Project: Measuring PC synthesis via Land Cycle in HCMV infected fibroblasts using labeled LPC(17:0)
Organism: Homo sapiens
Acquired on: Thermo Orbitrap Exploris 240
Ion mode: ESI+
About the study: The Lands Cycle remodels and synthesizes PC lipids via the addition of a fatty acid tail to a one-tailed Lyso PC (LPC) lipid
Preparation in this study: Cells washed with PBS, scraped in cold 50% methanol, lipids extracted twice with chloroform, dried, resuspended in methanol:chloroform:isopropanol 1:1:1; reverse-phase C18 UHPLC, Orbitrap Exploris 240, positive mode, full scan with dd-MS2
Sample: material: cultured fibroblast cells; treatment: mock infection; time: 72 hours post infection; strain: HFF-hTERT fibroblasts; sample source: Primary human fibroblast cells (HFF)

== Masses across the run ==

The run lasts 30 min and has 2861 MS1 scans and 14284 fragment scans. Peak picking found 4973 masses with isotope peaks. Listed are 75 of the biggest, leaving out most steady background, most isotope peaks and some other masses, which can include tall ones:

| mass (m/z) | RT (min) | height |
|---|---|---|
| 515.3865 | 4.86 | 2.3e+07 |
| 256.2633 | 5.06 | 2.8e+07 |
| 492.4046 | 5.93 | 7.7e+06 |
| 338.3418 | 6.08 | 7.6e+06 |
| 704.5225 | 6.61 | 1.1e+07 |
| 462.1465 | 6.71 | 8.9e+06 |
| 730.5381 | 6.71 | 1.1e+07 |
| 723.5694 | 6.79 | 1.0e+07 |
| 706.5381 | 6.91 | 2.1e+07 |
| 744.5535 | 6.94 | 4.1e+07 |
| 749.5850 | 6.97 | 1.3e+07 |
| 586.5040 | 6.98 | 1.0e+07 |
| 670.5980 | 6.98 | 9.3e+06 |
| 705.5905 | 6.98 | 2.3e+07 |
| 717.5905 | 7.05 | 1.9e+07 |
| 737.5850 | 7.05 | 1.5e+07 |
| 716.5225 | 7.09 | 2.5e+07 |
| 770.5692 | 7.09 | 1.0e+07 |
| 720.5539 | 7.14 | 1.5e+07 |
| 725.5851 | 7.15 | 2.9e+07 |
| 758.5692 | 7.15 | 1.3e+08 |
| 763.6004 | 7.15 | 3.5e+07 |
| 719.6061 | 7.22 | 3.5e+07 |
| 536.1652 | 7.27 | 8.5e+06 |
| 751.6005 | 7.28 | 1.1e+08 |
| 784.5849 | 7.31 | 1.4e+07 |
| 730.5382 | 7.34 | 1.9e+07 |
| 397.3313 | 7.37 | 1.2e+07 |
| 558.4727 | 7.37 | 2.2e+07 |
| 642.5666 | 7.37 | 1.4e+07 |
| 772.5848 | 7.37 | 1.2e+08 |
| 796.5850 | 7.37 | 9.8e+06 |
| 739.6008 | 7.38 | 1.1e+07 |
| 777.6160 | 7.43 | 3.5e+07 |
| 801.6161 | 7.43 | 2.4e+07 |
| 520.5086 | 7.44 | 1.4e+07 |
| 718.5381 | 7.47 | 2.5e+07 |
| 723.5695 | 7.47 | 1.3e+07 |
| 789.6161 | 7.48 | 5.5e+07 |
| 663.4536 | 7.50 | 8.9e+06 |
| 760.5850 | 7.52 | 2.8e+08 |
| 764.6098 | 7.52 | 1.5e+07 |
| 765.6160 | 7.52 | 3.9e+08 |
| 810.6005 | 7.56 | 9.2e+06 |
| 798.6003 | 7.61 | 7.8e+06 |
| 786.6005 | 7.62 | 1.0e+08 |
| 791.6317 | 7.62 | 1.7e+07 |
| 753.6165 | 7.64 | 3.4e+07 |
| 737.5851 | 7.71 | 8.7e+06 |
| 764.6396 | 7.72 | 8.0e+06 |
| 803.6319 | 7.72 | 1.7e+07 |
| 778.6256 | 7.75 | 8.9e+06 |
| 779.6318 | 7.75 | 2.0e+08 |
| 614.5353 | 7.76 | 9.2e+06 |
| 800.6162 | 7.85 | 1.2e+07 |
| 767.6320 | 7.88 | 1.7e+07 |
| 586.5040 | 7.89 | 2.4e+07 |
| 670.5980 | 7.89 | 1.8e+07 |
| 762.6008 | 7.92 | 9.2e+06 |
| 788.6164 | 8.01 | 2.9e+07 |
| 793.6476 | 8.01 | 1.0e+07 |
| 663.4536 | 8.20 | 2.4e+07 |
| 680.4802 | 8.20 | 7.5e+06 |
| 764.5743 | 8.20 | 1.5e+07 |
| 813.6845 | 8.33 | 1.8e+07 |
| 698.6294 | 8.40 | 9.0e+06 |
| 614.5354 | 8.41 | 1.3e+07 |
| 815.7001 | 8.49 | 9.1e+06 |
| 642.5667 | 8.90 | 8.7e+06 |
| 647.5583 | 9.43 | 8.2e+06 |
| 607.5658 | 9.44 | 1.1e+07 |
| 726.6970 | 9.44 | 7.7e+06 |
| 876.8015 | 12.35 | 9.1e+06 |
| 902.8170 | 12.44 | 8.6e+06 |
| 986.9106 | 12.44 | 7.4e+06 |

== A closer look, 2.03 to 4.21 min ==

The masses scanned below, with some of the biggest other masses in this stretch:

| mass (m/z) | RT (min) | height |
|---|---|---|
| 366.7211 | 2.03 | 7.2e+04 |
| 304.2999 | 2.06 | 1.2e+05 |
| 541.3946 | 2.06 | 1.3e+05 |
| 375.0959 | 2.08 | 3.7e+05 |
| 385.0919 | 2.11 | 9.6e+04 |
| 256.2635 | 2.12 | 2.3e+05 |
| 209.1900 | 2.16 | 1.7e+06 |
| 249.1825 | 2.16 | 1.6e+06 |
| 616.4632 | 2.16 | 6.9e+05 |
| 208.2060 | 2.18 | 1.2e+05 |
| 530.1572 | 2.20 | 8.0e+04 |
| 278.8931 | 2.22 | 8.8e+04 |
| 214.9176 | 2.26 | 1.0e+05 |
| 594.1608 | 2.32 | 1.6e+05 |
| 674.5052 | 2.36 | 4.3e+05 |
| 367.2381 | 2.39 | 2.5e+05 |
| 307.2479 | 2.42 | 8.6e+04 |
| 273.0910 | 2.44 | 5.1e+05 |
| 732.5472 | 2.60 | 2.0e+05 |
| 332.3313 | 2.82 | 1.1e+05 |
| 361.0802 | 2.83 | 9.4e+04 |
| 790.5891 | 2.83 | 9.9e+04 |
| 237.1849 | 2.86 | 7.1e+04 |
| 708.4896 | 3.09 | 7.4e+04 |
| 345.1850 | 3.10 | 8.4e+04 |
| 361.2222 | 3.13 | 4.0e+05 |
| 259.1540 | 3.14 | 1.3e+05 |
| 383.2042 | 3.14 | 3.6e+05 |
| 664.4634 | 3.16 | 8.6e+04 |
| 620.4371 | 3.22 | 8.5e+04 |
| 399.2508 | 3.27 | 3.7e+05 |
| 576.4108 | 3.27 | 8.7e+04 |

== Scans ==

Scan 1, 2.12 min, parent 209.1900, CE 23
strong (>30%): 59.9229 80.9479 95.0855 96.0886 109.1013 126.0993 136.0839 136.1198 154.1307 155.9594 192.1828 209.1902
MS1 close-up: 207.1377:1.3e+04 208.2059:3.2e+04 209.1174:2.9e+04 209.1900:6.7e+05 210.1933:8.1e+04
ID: Composition C14H25O+; not identified further. This scan alone may not settle the call. Much of the strong signal is not assigned to this ion.

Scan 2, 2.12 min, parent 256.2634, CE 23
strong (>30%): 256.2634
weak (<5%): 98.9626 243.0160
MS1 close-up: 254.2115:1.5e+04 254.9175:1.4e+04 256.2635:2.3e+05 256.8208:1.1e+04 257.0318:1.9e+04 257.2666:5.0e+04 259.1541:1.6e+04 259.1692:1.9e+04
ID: Tentative composition C16H34NO+. This scan alone may not settle the call.

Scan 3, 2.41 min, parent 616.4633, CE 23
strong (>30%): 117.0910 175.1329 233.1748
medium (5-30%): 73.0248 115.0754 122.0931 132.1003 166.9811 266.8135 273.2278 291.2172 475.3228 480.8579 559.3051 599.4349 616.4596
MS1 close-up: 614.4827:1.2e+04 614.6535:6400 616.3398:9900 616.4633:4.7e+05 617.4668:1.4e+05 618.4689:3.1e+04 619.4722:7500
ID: [M+NH4]+ of C30H62O11: PPG (10), CC(O)COC(C)COC(C)COC(C)COC(C)COC(C)COC(C)COC(C)COC(C)COC(C)CO, or an isomer much like it. Confidence 0.91. Class: Organooxygen compounds.
Fragment ions:
616.4596 C30H66NO11+ (precursor)
599.4349 C30H63O11+ loss of NH3
291.2172 C15H31O5+
233.1748 C12H25O4+
175.1329 C9H19O3+
117.0910 C6H13O2+
115.0754 C6H11O2+
Possible structures for C30H62O11 [M+NH4]+ (probability):
PPG (10), CC(O)COC(C)COC(C)COC(C)COC(C)COC(C)COC(C)COC(C)COC(C)COC(C)CO (0.46)
CC(O)COC(C)COC(C)COC(C)COC(C)COCC(C)OCC(C)OCC(C)OCC(C)OCC(C)O (0.10)
none of these (0.44)

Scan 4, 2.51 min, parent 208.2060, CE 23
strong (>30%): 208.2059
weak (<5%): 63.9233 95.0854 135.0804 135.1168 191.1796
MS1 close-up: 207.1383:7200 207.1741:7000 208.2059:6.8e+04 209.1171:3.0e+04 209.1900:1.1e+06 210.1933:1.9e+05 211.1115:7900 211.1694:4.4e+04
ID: Composition C14H26N+; not identified further. Confidence 1.00. Class: Organonitrogen compounds.
Fragment ions:
208.2059 C14H26N+ (precursor)
191.1796 C14H23+ loss of NH3
135.1168 C10H15+ loss of C4H11N
95.0854 C7H11+

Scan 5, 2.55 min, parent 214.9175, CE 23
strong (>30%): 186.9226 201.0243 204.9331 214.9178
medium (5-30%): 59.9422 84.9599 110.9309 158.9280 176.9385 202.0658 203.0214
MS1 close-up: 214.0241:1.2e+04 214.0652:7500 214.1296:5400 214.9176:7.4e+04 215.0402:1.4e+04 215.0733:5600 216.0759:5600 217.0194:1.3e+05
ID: Reads as inorganic or metal-containing ion. Confidence 0.80.

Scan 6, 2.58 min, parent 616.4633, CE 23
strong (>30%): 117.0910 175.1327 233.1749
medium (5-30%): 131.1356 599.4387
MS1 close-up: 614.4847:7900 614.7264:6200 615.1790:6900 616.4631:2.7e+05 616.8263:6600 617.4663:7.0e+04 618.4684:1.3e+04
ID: Tentatively PPG (10), CC(O)COC(C)COC(C)COC(C)COC(C)COC(C)COC(C)COC(C)COC(C)COC(C)CO or a related isomer (C30H62O11, [M+NH4]+). Confidence 0.56. Class: Organooxygen compounds.
Fragment ions:
233.1749 C12H25O4+
175.1327 C9H19O3+
117.0910 C6H13O2+
Possible structures for C30H62O11 [M+NH4]+ (probability):
PPG (10), CC(O)COC(C)COC(C)COC(C)COC(C)COC(C)COC(C)COC(C)COC(C)COC(C)CO (0.42)
none of these (0.58)

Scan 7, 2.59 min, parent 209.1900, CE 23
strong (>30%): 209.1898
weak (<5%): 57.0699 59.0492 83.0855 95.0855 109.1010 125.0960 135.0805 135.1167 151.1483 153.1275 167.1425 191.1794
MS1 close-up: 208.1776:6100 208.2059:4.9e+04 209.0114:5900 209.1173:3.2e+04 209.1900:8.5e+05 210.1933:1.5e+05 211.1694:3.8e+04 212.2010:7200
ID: Composition C14H25O+; not identified further. Confidence 1.00.
Fragment ions:
209.1898 C14H25O+ (precursor)
191.1794 C14H23+ loss of H2O
167.1425 C11H19O+ loss of C3H6
153.1275 C10H17O+ loss of C4H8
151.1483 C11H19+ loss of C3H6O
135.1167 C10H15+ loss of C4H10O
125.0960 C8H13O+ loss of C6H12
109.1010 C8H13+
95.0855 C7H11+
83.0855 C6H11+
59.0492 C3H7O+
57.0699 C4H9+

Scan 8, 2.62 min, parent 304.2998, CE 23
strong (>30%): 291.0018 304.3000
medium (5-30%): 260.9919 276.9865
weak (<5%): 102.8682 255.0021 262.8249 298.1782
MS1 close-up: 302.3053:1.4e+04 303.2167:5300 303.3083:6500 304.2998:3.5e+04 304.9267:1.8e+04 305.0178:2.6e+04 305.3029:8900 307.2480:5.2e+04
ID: Tentative composition C21H38N+.

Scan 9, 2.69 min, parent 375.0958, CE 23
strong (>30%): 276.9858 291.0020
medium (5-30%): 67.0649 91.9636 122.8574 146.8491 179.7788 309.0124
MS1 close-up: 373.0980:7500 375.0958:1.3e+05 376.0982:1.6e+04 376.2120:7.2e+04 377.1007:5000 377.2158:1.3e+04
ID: Formula candidates: C20H24BrO2+, score 0.12.

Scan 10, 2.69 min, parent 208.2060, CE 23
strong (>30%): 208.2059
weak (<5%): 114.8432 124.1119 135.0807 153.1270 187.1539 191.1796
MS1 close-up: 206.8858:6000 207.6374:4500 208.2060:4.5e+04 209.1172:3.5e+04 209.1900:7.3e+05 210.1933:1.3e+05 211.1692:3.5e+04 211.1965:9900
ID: Ion C14H26N+, likely [M+H]+ of C14H25N; structure open.

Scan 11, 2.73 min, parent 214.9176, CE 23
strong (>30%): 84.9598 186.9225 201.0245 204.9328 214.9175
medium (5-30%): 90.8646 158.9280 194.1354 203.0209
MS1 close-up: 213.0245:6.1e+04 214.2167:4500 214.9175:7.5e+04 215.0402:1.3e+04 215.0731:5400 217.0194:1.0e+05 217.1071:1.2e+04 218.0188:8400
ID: Reads as inorganic or metal-containing ion. Confidence 0.80.

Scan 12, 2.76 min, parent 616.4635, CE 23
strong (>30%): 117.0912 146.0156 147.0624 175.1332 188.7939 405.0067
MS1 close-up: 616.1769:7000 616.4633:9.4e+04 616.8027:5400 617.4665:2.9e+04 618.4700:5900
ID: [M+NH4]+ of C30H62O11; probably PPG (10), CC(O)COC(C)COC(C)COC(C)COC(C)COC(C)COC(C)COC(C)COC(C)COC(C)CO or a near isomer. Confidence 0.79. Class: Organooxygen compounds. This scan alone may not settle the call.
Fragment ions:
175.1332 C9H19O3+
117.0912 C6H13O2+
Possible structures for C30H62O11 [M+NH4]+ (probability):
PPG (10), CC(O)COC(C)COC(C)COC(C)COC(C)COC(C)COC(C)COC(C)COC(C)COC(C)CO (0.31)
none of these (0.69)

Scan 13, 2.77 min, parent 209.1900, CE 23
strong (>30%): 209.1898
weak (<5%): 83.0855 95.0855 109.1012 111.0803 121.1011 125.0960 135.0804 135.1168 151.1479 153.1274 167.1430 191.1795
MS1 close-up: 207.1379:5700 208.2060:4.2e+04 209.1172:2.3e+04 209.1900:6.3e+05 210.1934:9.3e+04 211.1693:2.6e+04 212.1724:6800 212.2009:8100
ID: Composition C14H25O+; not identified further. Confidence 1.00.
Fragment ions:
209.1898 C14H25O+ (precursor)
191.1795 C14H23+ loss of H2O
167.1430 C11H19O+ loss of C3H6
153.1274 C10H17O+ loss of C4H8
151.1479 C11H19+ loss of C3H6O
135.1168 C10H15+ loss of C4H10O
125.0960 C8H13O+ loss of C6H12
121.1011 C9H13+ loss of C5H12O
111.0803 C7H11O+ loss of C7H14
109.1012 C8H13+
95.0855 C7H11+
83.0855 C6H11+

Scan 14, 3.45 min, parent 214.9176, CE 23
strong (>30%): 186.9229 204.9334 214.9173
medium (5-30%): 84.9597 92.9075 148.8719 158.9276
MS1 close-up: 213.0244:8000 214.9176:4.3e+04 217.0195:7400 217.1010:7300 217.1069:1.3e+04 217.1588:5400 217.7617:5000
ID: Reads as inorganic or metal-containing ion. Confidence 0.80.

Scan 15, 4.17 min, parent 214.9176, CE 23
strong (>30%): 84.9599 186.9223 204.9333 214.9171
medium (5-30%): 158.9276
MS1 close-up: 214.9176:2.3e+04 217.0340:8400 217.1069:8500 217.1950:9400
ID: Reads as inorganic or metal-containing ion. Confidence 0.80.

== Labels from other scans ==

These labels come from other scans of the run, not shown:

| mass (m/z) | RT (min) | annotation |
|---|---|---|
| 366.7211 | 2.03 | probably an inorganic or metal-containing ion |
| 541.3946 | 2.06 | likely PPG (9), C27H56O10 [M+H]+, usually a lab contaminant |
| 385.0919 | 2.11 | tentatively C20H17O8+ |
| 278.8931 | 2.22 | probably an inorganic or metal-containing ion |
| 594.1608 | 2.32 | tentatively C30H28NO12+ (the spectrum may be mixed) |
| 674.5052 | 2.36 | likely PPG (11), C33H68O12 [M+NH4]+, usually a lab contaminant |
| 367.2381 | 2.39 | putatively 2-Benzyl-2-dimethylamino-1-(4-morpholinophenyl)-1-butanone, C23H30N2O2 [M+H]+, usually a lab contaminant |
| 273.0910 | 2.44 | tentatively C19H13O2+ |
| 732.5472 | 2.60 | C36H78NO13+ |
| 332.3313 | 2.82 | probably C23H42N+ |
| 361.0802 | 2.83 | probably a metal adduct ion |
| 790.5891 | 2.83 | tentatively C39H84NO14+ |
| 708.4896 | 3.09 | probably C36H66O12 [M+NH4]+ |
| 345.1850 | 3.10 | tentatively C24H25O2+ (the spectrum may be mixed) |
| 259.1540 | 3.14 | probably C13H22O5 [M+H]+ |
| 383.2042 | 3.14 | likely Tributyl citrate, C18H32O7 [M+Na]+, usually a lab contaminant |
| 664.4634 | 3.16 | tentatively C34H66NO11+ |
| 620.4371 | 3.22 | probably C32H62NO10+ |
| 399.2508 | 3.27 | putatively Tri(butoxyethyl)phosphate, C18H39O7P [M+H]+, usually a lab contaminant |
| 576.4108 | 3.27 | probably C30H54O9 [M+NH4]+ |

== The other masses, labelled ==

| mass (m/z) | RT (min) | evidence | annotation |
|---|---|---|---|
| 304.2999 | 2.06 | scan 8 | tentatively C21H38N+ |
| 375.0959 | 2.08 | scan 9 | unknown |
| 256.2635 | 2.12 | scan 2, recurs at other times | tentatively C16H34NO+ (perhaps background, or a peak's tail) |
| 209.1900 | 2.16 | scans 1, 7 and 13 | probably C14H25O+ (the spectrum may be mixed) |
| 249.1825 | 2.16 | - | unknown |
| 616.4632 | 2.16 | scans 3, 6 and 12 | PPG (10) or an isomer, C30H62O11 [M+NH4]+, usually a lab contaminant |
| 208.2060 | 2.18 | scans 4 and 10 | probably C14H25N [M+H]+ |
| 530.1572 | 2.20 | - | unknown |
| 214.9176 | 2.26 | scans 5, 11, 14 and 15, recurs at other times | probably an inorganic or metal-containing ion (perhaps background, or a peak's tail) |
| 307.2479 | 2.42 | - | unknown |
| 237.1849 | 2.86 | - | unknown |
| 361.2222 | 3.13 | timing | probably [M+H]+ of the molecule that gives 383.2042 (likely Tributyl citrate), usually a lab contaminant |

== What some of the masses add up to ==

- At 3.14 min, 2 masses probably come from one molecule, likely Tributyl citrate (C18H32O7), usually a lab contaminant: 383.2042 [M+Na]+ and 361.2222 [M+H]+.